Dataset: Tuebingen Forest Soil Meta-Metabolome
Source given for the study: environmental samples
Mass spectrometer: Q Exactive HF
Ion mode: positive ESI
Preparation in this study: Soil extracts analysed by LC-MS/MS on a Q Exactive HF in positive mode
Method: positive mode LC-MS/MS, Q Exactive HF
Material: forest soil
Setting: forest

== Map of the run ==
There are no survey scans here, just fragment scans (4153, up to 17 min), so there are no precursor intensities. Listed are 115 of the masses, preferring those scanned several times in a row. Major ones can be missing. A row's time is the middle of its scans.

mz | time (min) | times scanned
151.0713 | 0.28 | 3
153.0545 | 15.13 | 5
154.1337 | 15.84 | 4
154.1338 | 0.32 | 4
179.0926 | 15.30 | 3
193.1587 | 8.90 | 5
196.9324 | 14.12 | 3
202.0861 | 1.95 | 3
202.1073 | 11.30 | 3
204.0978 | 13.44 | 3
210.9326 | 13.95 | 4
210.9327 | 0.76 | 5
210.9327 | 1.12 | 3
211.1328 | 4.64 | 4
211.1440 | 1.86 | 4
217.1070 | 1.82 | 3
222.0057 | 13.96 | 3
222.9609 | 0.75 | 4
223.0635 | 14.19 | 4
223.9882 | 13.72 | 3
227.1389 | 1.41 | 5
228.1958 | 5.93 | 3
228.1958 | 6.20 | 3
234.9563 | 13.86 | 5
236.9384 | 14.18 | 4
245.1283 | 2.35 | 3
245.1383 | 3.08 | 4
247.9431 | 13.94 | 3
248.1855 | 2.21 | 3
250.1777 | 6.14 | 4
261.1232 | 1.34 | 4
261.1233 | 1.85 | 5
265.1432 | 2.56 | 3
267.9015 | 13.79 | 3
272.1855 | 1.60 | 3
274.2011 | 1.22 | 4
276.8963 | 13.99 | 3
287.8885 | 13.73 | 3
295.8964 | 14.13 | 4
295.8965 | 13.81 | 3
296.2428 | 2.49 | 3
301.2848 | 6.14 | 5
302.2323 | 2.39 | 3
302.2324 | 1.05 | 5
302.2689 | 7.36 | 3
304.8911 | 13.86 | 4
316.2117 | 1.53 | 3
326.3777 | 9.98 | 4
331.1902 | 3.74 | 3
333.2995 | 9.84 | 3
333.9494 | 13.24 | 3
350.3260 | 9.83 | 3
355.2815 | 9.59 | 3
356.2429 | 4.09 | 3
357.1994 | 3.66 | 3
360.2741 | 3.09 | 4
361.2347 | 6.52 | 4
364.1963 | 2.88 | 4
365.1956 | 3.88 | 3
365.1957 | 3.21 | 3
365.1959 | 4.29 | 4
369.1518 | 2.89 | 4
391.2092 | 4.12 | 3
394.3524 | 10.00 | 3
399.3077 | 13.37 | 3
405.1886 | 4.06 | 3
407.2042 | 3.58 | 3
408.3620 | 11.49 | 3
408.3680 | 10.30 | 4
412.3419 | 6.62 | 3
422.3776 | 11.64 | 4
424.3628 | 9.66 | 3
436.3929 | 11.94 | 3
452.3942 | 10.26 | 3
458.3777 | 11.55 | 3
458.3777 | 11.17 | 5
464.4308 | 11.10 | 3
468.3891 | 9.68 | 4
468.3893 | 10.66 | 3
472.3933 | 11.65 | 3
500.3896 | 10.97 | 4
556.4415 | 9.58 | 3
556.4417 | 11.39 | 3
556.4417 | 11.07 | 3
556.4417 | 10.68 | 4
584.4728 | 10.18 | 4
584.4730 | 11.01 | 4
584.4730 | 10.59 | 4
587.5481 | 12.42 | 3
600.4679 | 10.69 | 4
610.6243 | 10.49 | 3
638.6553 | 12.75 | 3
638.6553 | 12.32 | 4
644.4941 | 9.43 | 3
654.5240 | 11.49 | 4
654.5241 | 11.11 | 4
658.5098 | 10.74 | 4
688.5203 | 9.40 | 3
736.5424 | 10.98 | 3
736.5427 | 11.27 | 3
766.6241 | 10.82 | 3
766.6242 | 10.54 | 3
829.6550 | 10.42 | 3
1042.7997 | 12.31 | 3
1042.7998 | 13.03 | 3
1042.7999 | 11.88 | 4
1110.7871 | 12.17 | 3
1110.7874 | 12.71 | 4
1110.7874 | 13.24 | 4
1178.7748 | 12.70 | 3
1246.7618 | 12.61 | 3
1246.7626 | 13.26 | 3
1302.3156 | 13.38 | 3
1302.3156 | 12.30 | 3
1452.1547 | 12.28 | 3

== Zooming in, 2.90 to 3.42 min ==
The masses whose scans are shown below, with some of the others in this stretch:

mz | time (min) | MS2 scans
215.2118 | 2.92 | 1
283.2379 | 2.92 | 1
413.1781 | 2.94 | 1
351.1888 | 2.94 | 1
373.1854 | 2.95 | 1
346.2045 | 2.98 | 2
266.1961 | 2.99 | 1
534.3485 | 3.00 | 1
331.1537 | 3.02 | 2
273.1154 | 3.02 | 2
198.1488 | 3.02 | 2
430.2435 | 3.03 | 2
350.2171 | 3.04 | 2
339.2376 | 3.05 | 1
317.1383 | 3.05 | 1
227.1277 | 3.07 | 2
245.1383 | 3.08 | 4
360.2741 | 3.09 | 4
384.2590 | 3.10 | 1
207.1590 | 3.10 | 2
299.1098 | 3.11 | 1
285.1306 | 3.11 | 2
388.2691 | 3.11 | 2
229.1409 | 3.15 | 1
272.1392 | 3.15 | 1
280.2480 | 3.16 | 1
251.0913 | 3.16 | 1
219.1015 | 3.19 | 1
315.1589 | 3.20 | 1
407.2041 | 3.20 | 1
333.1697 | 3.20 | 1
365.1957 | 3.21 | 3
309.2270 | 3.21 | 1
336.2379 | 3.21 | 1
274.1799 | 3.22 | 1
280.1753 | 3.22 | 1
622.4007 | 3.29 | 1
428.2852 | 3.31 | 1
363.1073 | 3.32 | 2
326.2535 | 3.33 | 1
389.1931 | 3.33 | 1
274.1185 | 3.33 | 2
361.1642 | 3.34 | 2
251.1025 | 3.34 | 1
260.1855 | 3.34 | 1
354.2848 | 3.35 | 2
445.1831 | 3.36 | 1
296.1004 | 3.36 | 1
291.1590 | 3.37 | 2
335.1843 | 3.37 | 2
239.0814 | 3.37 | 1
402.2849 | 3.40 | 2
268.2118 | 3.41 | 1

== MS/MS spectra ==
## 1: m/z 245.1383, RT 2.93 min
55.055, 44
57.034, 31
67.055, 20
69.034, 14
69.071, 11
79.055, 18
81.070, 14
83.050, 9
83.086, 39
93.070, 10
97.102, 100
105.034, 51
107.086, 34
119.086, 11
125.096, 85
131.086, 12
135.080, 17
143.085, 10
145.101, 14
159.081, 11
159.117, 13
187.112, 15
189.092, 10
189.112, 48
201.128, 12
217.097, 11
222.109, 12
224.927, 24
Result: Composition C12H21O5+; not identified further. (p = 1.00).
Assigned peaks:
- m/z 55.055 C4H7+
- m/z 57.034 C3H5O+
- m/z 67.055 C5H7+
- m/z 69.034 C4H5O+
- m/z 69.071 C5H9+
- m/z 79.055 C6H7+
- m/z 81.070 C6H9+
- m/z 83.050 C5H7O+
- m/z 83.086 C6H11+
- m/z 93.070 C7H9+
- m/z 97.102 C7H13+
- m/z 105.034 C7H5O+
- m/z 107.086 C8H11+
- m/z 119.086 C9H11+
- m/z 125.096 C8H13O+
- m/z 131.086 C10H11+
- m/z 135.080 C9H11O+
- m/z 143.085 C11H11+
- m/z 145.101 C11H13+
- m/z 159.081 C11H11O+
- m/z 189.112 C9H17O4+ loss of C3H4O

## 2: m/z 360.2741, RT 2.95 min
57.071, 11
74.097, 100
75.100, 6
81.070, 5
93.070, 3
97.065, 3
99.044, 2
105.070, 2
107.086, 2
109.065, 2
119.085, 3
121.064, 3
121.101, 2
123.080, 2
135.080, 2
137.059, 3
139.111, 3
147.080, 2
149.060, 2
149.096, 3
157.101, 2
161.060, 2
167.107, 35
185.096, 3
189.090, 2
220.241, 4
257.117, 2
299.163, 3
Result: Ion formula probably C19H38NO5+. (p = 0.79).
Assigned peaks:
- m/z 57.071 C4H9+
- m/z 81.070 C6H9+
- m/z 167.107 C10H15O2+

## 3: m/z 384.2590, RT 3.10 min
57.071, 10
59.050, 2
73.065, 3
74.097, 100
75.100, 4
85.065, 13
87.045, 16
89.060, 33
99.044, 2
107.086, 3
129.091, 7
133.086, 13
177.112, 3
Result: Ion formula probably C17H38NO8+. This spectrum alone may not be enough to confirm it. (p = 0.62).
Assigned peaks:
- m/z 57.071 C4H9+
- m/z 85.065 C5H9O+
- m/z 87.045 C4H7O2+
- m/z 89.060 C4H9O2+
- m/z 129.091 C7H13O2+
- m/z 133.086 C6H13O3+

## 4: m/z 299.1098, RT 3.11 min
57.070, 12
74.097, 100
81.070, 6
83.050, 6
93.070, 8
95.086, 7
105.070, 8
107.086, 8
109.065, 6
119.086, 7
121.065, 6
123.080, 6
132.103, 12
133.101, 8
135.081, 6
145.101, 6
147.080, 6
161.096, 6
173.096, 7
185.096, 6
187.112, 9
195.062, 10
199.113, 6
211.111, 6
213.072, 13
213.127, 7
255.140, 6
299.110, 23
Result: Composition C12H20NaO7+; not identified further. This scan alone may not settle the call. Much of the strong signal is not assigned to this ion.

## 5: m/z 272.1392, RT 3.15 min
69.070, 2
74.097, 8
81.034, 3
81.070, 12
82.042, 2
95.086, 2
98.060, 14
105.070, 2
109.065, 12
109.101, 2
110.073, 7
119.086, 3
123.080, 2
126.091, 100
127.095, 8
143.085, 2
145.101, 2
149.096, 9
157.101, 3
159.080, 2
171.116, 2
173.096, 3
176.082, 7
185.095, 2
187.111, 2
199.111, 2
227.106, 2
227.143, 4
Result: Tentative formulas, best first: C15H18N3O2+, score 0.83. The first would be C15H17N3O2 as [M+H]+. If C15H18N3O2+: fragments: 176.082 C9H10N3O+, 149.096 C10H13O+, 126.091 C7H12NO+, 109.065 C7H9O+, 98.060 C5H8NO+, 81.070 C6H9+, 74.097 C4H12N+.

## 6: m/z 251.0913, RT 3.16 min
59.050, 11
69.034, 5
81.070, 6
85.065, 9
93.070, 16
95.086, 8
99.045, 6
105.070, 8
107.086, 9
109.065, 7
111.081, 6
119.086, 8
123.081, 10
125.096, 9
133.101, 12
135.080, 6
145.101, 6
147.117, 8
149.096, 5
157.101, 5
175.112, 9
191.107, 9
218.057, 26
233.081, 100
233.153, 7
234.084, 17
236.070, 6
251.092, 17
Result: C13H15O5+; most likely C13H14O5 as [M+H]+. No structure assigned. (p = 0.99).
Assigned peaks:
- m/z 59.050 C3H7O+
- m/z 69.034 C4H5O+
- m/z 81.070 C6H9+
- m/z 85.065 C5H9O+
- m/z 93.070 C7H9+
- m/z 95.086 C7H11+
- m/z 99.045 C5H7O2+
- m/z 105.070 C8H9+
- m/z 107.086 C8H11+
- m/z 109.065 C7H9O+
- m/z 111.081 C7H11O+
- m/z 119.086 C9H11+
- m/z 123.081 C8H11O+
- m/z 133.101 C10H13+
- m/z 135.080 C9H11O+
- m/z 145.101 C11H13+
- m/z 149.096 C10H13O+
- m/z 218.057 C12H10O4+•
- m/z 233.081 C13H13O4+ loss of H2O
- m/z 251.092 C13H15O5+ (precursor)

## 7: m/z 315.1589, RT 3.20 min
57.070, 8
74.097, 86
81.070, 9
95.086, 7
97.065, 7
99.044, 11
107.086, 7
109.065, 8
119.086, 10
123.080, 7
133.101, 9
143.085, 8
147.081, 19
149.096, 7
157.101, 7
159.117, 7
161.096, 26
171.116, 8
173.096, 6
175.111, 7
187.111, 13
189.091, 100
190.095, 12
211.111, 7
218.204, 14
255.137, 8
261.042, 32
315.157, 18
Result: Ion formula probably C19H23O4+.

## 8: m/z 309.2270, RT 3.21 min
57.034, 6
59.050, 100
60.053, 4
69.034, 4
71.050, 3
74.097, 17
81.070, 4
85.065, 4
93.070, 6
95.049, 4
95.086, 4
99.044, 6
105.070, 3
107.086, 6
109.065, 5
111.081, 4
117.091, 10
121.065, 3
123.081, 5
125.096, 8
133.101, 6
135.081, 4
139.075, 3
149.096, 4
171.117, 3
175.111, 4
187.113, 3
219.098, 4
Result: C15H33O6+; most likely C15H32O6 as [M+H]+. No structure assigned. (p = 0.98).
Assigned peaks:
- m/z 57.034 C3H5O+
- m/z 59.050 C3H7O+
- m/z 69.034 C4H5O+
- m/z 81.070 C6H9+
- m/z 93.070 C7H9+
- m/z 95.049 C6H7O+
- m/z 95.086 C7H11+
- m/z 99.044 C5H7O2+
- m/z 107.086 C8H11+
- m/z 109.065 C7H9O+
- m/z 111.081 C7H11O+
- m/z 117.091 C6H13O2+
- m/z 123.081 C8H11O+
- m/z 125.096 C8H13O+
- m/z 133.101 C10H13+
Candidates for C15H32O6 [M+H]+, with the chance of each:
- PPG (5), CC(O)COC(C)COC(C)COC(C)COC(C)CO (15%)
- something else (85%)

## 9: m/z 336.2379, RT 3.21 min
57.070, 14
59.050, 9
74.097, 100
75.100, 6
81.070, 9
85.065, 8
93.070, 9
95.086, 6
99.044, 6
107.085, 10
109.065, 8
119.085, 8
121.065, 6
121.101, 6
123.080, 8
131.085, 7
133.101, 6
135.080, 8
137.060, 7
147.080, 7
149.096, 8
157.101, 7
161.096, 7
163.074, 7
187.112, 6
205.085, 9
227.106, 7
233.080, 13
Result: Ion formula probably C16H34NO6+. This spectrum alone may not be enough to confirm it. (p = 0.67).
Assigned peaks:
- m/z 57.070 C4H9+
- m/z 59.050 C3H7O+
- m/z 81.070 C6H9+
- m/z 85.065 C5H9O+
- m/z 93.070 C7H9+
- m/z 95.086 C7H11+
- m/z 99.044 C5H7O2+
- m/z 107.085 C8H11+
- m/z 109.065 C7H9O+
- m/z 119.085 C9H11+
- m/z 121.065 C8H9O+
- m/z 121.101 C9H13+
- m/z 123.080 C8H11O+
- m/z 131.085 C10H11+
- m/z 133.101 C10H13+
- m/z 135.080 C9H11O+
- m/z 137.060 C8H9O2+
- m/z 147.080 C10H11O+
- m/z 149.096 C10H13O+
- m/z 157.101 C12H13+
- m/z 161.096 C11H13O+

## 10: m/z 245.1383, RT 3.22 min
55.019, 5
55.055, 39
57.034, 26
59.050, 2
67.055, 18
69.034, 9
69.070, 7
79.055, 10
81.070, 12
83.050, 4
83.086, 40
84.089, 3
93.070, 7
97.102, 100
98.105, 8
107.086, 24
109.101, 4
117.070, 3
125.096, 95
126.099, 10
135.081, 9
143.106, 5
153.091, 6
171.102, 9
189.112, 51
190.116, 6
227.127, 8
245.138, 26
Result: Composition C12H21O5+; not identified further. (p = 1.00).
Assigned peaks:
- m/z 55.019 C3H3O+
- m/z 55.055 C4H7+
- m/z 57.034 C3H5O+
- m/z 67.055 C5H7+
- m/z 69.034 C4H5O+
- m/z 69.070 C5H9+
- m/z 79.055 C6H7+
- m/z 81.070 C6H9+
- m/z 83.050 C5H7O+
- m/z 83.086 C6H11+
- m/z 93.070 C7H9+
- m/z 97.102 C7H13+
- m/z 107.086 C8H11+
- m/z 109.101 C8H13+
- m/z 125.096 C8H13O+
- m/z 135.081 C9H11O+
- m/z 143.106 C8H15O2+
- m/z 153.091 C9H13O2+ loss of C3H8O3
- m/z 171.102 C9H15O3+ loss of C3H6O2
- m/z 189.112 C9H17O4+ loss of C3H4O
- m/z 245.138 C12H21O5+ (precursor)

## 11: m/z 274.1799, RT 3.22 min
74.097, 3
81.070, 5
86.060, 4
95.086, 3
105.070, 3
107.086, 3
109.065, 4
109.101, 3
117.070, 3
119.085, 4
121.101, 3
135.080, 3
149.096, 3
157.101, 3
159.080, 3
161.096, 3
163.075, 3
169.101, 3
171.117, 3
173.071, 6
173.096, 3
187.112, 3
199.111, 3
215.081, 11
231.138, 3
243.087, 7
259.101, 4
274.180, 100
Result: Ion formula probably C17H24NO2+. (p = 0.87).
Assigned peaks:
- m/z 74.097 C4H12N+
- m/z 81.070 C6H9+
- m/z 86.060 C4H8NO+
- m/z 95.086 C7H11+
- m/z 105.070 C8H9+
- m/z 107.086 C8H11+
- m/z 109.065 C7H9O+
- m/z 109.101 C8H13+
- m/z 117.070 C9H9+
- m/z 119.085 C9H11+
- m/z 121.101 C9H13+
- m/z 135.080 C9H11O+
- m/z 149.096 C10H13O+
- m/z 157.101 C12H13+
- m/z 159.080 C11H11O+
- m/z 161.096 C11H13O+
- m/z 163.075 C10H11O2+
- m/z 169.101 C13H13+
- m/z 171.117 C13H15+
- m/z 173.096 C12H13O+
- m/z 187.112 C13H15O+ loss of C4H9NO
- m/z 199.111 C14H15O+ loss of C3H9NO
- m/z 274.180 C17H24NO2+ (precursor)

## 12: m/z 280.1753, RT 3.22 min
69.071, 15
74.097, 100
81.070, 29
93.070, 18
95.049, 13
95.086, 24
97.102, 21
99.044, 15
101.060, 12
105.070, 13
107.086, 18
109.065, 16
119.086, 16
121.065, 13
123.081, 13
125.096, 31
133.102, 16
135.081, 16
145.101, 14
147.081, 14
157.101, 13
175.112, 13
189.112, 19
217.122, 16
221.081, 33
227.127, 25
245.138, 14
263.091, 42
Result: Ion formula probably C12H26NO6+. This spectrum alone may not be enough to confirm it. (p = 0.70).
Assigned peaks:
- m/z 69.071 C5H9+
- m/z 81.070 C6H9+
- m/z 93.070 C7H9+
- m/z 95.049 C6H7O+
- m/z 95.086 C7H11+
- m/z 97.102 C7H13+
- m/z 99.044 C5H7O2+
- m/z 101.060 C5H9O2+
- m/z 105.070 C8H9+
- m/z 107.086 C8H11+
- m/z 109.065 C7H9O+
- m/z 119.086 C9H11+
- m/z 121.065 C8H9O+
- m/z 123.081 C8H11O+
- m/z 125.096 C8H13O+
- m/z 133.102 C10H13+
- m/z 135.081 C9H11O+
- m/z 145.101 C11H13+
- m/z 147.081 C10H11O+
- m/z 189.112 C9H17O4+ loss of C3H9NO2

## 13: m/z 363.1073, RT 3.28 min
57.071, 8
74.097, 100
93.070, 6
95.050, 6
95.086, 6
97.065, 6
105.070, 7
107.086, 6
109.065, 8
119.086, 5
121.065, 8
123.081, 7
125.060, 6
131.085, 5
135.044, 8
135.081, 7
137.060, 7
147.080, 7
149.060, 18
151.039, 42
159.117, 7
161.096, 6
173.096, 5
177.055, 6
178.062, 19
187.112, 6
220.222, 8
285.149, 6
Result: C18H19O8+; most likely C18H18O8 as [M+H]+. No structure assigned. Much of the strong signal is not assigned to this ion.

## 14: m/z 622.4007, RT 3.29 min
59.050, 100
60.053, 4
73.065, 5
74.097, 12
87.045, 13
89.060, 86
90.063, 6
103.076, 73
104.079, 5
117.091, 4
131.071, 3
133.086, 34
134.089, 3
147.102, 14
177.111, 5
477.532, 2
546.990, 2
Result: [M+NH4]+ of C27H56O14; best candidate, uncertain: COCCOCCOCCOCCOCCOCCOCCOCCOCCOCCOCCOCCOCCO. (p = 0.65).
Assigned peaks:
- m/z 59.050 C3H7O+
- m/z 73.065 C4H9O+
- m/z 87.045 C4H7O2+
- m/z 89.060 C4H9O2+
- m/z 103.076 C5H11O2+
- m/z 133.086 C6H13O3+
- m/z 147.102 C7H15O3+
Candidates for C27H56O14 [M+NH4]+, with the chance of each:
- COCCOCCOCCOCCOCCOCCOCCOCCOCCOCCOCCOCCOCCO (65%)
- something else (35%)

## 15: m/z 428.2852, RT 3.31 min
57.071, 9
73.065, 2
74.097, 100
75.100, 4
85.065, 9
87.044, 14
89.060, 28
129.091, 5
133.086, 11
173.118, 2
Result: Composition C19H42NO9+; not identified further. (p = 0.97).
Assigned peaks:
- m/z 57.071 C4H9+
- m/z 85.065 C5H9O+
- m/z 87.044 C4H7O2+
- m/z 89.060 C4H9O2+
- m/z 129.091 C7H13O2+
- m/z 133.086 C6H13O3+

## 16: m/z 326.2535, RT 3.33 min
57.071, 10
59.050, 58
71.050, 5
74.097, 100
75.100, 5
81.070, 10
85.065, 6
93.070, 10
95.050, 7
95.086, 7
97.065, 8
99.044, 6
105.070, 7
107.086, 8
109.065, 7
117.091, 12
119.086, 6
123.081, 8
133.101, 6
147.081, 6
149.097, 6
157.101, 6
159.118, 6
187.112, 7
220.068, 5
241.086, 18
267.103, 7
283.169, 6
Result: Ion formula probably C15H36NO6+. This ion alone may not settle the call. (p = 0.86).
Assigned peaks:
- m/z 57.071 C4H9+
- m/z 59.050 C3H7O+
- m/z 71.050 C4H7O+
- m/z 81.070 C6H9+
- m/z 85.065 C5H9O+
- m/z 93.070 C7H9+
- m/z 95.050 C6H7O+
- m/z 95.086 C7H11+
- m/z 97.065 C6H9O+
- m/z 99.044 C5H7O2+
- m/z 105.070 C8H9+
- m/z 107.086 C8H11+
- m/z 109.065 C7H9O+
- m/z 117.091 C6H13O2+
- m/z 119.086 C9H11+
- m/z 123.081 C8H11O+
- m/z 133.101 C10H13+
- m/z 147.081 C10H11O+
- m/z 149.097 C10H13O+
- m/z 157.101 C12H13+
- m/z 159.118 C12H15+

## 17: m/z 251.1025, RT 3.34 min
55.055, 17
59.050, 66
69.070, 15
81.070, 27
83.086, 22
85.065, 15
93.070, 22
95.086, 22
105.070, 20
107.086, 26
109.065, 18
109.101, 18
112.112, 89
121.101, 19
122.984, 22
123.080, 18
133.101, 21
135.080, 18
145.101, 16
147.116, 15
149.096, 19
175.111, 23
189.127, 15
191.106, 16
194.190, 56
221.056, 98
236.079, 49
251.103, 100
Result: Ion formula probably C12H15N2O4+. (p = 0.69).
Assigned peaks:
- m/z 55.055 C4H7+
- m/z 59.050 C3H7O+
- m/z 69.070 C5H9+
- m/z 81.070 C6H9+
- m/z 83.086 C6H11+
- m/z 85.065 C5H9O+
- m/z 93.070 C7H9+
- m/z 95.086 C7H11+
- m/z 105.070 C8H9+
- m/z 107.086 C8H11+
- m/z 109.065 C7H9O+
- m/z 109.101 C8H13+
- m/z 121.101 C9H13+
- m/z 123.080 C8H11O+
- m/z 133.101 C10H13+
- m/z 135.080 C9H11O+
- m/z 145.101 C11H13+
- m/z 149.096 C10H13O+
- m/z 221.056 C10H9N2O4+ loss of C2H6
- m/z 251.103 C12H15N2O4+ (precursor)

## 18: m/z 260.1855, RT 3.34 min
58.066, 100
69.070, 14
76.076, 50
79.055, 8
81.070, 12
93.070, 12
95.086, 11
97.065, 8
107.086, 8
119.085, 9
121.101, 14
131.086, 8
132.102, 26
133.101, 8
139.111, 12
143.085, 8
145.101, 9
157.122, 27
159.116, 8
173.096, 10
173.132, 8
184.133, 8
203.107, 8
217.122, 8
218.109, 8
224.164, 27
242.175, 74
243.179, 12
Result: Composition C13H26NO4+; not identified further. (p = 1.00).
Assigned peaks:
- m/z 58.066 C3H8N+
- m/z 69.070 C5H9+
- m/z 76.076 C3H10NO+
- m/z 79.055 C6H7+
- m/z 81.070 C6H9+
- m/z 93.070 C7H9+
- m/z 95.086 C7H11+
- m/z 97.065 C6H9O+
- m/z 107.086 C8H11+
- m/z 119.085 C9H11+
- m/z 121.101 C9H13+
- m/z 131.086 C10H11+
- m/z 132.102 C6H14NO2+
- m/z 133.101 C10H13+
- m/z 139.111 C9H15O+
- m/z 143.085 C11H11+
- m/z 145.101 C11H13+
- m/z 157.122 C9H17O2+
- m/z 159.116 C12H15+
- m/z 184.133 C10H18NO2+ loss of C3H8O2
- m/z 224.164 C13H22NO2+ loss of 2 H2O
- m/z 242.175 C13H24NO3+ loss of H2O

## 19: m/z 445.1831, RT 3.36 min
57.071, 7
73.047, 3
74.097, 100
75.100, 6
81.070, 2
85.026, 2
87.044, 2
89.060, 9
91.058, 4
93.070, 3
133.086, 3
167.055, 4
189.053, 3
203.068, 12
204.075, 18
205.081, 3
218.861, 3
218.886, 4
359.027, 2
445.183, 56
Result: Fragments with one fitting formula: 89.060 C4H9O2+, 74.097 C4H12N+.

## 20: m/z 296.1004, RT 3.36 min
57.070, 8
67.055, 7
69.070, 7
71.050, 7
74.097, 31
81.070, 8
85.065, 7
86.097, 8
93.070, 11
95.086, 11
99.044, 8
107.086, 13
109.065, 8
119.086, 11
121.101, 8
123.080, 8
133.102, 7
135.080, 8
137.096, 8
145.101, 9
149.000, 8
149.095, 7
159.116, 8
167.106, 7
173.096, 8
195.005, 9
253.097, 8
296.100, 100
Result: Ion formula probably C14H15N3NaO3+. This ion alone may not settle the call. (p = 0.72).
Assigned peaks:
- m/z 57.070 C4H9+
- m/z 67.055 C5H7+
- m/z 69.070 C5H9+
- m/z 71.050 C4H7O+
- m/z 81.070 C6H9+
- m/z 85.065 C5H9O+
- m/z 93.070 C7H9+
- m/z 95.086 C7H11+
- m/z 99.044 C5H7O2+
- m/z 107.086 C8H11+
- m/z 109.065 C7H9O+
- m/z 119.086 C9H11+
- m/z 121.101 C9H13+
- m/z 123.080 C8H11O+
- m/z 133.102 C10H13+
- m/z 135.080 C9H11O+
- m/z 137.096 C9H13O+
- m/z 145.101 C11H13+
- m/z 149.095 C8H11N3+•
- m/z 159.116 C12H15+
- m/z 167.106 C8H13N3O+•
- m/z 173.096 C12H13O+
- m/z 296.100 C14H15N3NaO3+ (precursor)

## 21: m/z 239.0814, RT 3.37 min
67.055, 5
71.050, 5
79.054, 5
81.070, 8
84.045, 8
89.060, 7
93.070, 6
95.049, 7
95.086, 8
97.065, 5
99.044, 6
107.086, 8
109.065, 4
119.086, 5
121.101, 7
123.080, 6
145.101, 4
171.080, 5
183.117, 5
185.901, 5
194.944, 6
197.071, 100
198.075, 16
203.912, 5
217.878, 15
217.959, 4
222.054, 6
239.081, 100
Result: C14H11N2O2+; most likely C14H10N2O2 as [M+H]+. No structure assigned. (p = 0.84).
Assigned peaks:
- m/z 79.054 C6H7+
- m/z 84.045 C4H6NO+
- m/z 95.049 C6H7O+
- m/z 171.080 C12H11O+ loss of C2N2O
- m/z 197.071 C12H9N2O+ loss of C2H2O
- m/z 239.081 C14H11N2O2+ (precursor)

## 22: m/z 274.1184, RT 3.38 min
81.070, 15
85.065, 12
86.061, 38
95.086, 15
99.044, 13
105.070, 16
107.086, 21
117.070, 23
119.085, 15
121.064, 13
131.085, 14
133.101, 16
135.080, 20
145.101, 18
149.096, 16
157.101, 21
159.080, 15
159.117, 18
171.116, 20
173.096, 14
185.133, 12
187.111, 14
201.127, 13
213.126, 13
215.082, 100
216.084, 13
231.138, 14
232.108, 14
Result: C14H16N3O3+; most likely C14H15N3O3 as [M+H]+. No structure assigned. (p = 0.76).
Assigned peaks:
- m/z 81.070 C6H9+
- m/z 85.065 C5H9O+
- m/z 86.061 C4H8NO+
- m/z 95.086 C7H11+
- m/z 99.044 C5H7O2+
- m/z 105.070 C8H9+
- m/z 107.086 C8H11+
- m/z 117.070 C9H9+
- m/z 119.085 C9H11+
- m/z 121.064 C8H9O+
- m/z 131.085 C10H11+
- m/z 133.101 C10H13+
- m/z 135.080 C9H11O+
- m/z 145.101 C11H13+
- m/z 149.096 C10H13O+
- m/z 157.101 C12H13+
- m/z 159.080 C9H9N3+•
- m/z 159.117 C12H15+
- m/z 171.116 C13H15+
- m/z 173.096 C12H13O+
- m/z 201.127 C12H15N3+•
- m/z 213.126 C13H15N3+•
- m/z 215.082 C12H11N2O2+ loss of C2H5NO

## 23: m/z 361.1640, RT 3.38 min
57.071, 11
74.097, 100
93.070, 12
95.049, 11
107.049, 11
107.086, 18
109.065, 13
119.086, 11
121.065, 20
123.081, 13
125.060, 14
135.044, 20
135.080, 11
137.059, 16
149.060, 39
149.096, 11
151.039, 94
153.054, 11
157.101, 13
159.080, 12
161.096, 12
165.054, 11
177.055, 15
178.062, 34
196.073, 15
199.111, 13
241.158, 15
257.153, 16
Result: C20H25O6+; most likely C20H24O6 as [M+H]+. No structure assigned. (p = 0.77).
Assigned peaks:
- m/z 57.071 C4H9+
- m/z 93.070 C7H9+
- m/z 95.049 C6H7O+
- m/z 107.049 C7H7O+
- m/z 107.086 C8H11+
- m/z 109.065 C7H9O+
- m/z 119.086 C9H11+
- m/z 121.065 C8H9O+
- m/z 123.081 C8H11O+
- m/z 125.060 C7H9O2+
- m/z 135.044 C8H7O2+
- m/z 135.080 C9H11O+
- m/z 137.059 C8H9O2+
- m/z 149.060 C9H9O2+
- m/z 149.096 C10H13O+
- m/z 151.039 C8H7O3+
- m/z 153.054 C8H9O3+
- m/z 157.101 C12H13+
- m/z 159.080 C11H11O+
- m/z 161.096 C11H13O+
- m/z 165.054 C9H9O3+
- m/z 177.055 C10H9O3+
- m/z 178.062 C10H10O3+•
- m/z 196.073 C10H12O4+•
Candidates for C20H24O6 [M+H]+, with the chance of each:
- Triptolide, CC(C)C12OC1C1OC13C1(C)CCC4=C(COC4=O)C1CC1OC13C2O (17%)
- something else (83%)

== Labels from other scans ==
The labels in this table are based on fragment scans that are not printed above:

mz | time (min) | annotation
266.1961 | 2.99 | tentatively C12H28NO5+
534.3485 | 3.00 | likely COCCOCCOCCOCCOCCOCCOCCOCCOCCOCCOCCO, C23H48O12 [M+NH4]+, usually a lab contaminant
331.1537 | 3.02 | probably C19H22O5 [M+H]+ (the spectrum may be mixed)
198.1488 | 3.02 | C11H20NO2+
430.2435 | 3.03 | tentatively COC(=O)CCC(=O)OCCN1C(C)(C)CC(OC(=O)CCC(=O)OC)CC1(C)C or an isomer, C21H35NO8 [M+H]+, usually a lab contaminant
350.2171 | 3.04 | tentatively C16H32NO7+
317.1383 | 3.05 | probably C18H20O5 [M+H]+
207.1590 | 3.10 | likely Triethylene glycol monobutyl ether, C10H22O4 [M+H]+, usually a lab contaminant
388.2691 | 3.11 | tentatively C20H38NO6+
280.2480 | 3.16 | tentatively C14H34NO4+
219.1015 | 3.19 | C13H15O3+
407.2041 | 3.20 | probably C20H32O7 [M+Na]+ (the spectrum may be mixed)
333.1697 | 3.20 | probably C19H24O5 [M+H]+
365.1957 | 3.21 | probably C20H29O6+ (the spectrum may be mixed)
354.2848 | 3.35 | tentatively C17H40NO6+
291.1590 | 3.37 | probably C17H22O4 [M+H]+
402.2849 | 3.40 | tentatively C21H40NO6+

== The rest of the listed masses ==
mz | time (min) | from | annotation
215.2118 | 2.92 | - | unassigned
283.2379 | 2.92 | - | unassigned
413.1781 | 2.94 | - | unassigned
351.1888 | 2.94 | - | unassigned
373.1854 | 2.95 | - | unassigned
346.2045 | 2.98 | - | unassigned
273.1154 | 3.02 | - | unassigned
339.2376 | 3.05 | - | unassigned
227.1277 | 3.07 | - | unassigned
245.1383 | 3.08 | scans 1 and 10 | C12H21O5+
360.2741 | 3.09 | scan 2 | tentatively C19H38NO5+
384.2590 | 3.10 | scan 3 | tentatively C17H38NO8+, in a PEG-type series, so probably a contaminant
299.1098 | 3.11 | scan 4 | probably C12H20NaO7+ (the spectrum may be mixed)
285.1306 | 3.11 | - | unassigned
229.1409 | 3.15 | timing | probably [M+Na]+ of the molecule that gives 207.1590 (likely Triethylene glycol monobutyl ether), usually a lab contaminant
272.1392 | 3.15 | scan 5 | unassigned
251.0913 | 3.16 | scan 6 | probably C13H14O5 [M+H]+
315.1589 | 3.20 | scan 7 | tentatively C19H23O4+
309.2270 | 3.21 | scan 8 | probably C15H32O6 [M+H]+
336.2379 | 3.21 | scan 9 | tentatively C16H34NO6+
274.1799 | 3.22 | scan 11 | tentatively C17H24NO2+
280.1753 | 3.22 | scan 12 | tentatively C12H26NO6+
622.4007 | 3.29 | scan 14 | tentatively COCCOCCOCCOCCOCCOCCOCCOCCOCCOCCOCCOCCOCCO, C27H56O14 [M+NH4]+, usually a lab contaminant
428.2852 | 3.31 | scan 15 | C19H42NO9+, in a PEG-type series, so probably a contaminant
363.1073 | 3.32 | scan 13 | probably C18H18O8 [M+H]+ (the spectrum may be mixed)
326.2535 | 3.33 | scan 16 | tentatively C15H36NO6+
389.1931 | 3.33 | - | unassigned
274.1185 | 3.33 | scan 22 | probably C14H15N3O3 [M+H]+
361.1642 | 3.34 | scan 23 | probably C20H24O6 [M+H]+
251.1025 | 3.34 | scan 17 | tentatively C12H15N2O4+
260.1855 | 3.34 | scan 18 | C13H26NO4+
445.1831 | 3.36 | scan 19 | unassigned
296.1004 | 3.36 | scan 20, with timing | probably [M+Na]+ of the molecule that gives 274.1185 (C14H15N3O3)
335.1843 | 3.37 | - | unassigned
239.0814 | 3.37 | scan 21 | probably C14H10N2O2 [M+H]+
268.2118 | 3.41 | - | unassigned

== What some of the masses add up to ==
- At 3.10 min, 2 masses probably come from one molecule, likely Triethylene glycol monobutyl ether (C10H22O4), usually a lab contaminant: 207.1590 [M+H]+ and 229.1409 [M+Na]+.
- At 3.33 min, 2 masses probably come from one molecule, C14H15N3O3: 274.1185 [M+H]+ and 296.1004 [M+Na]+.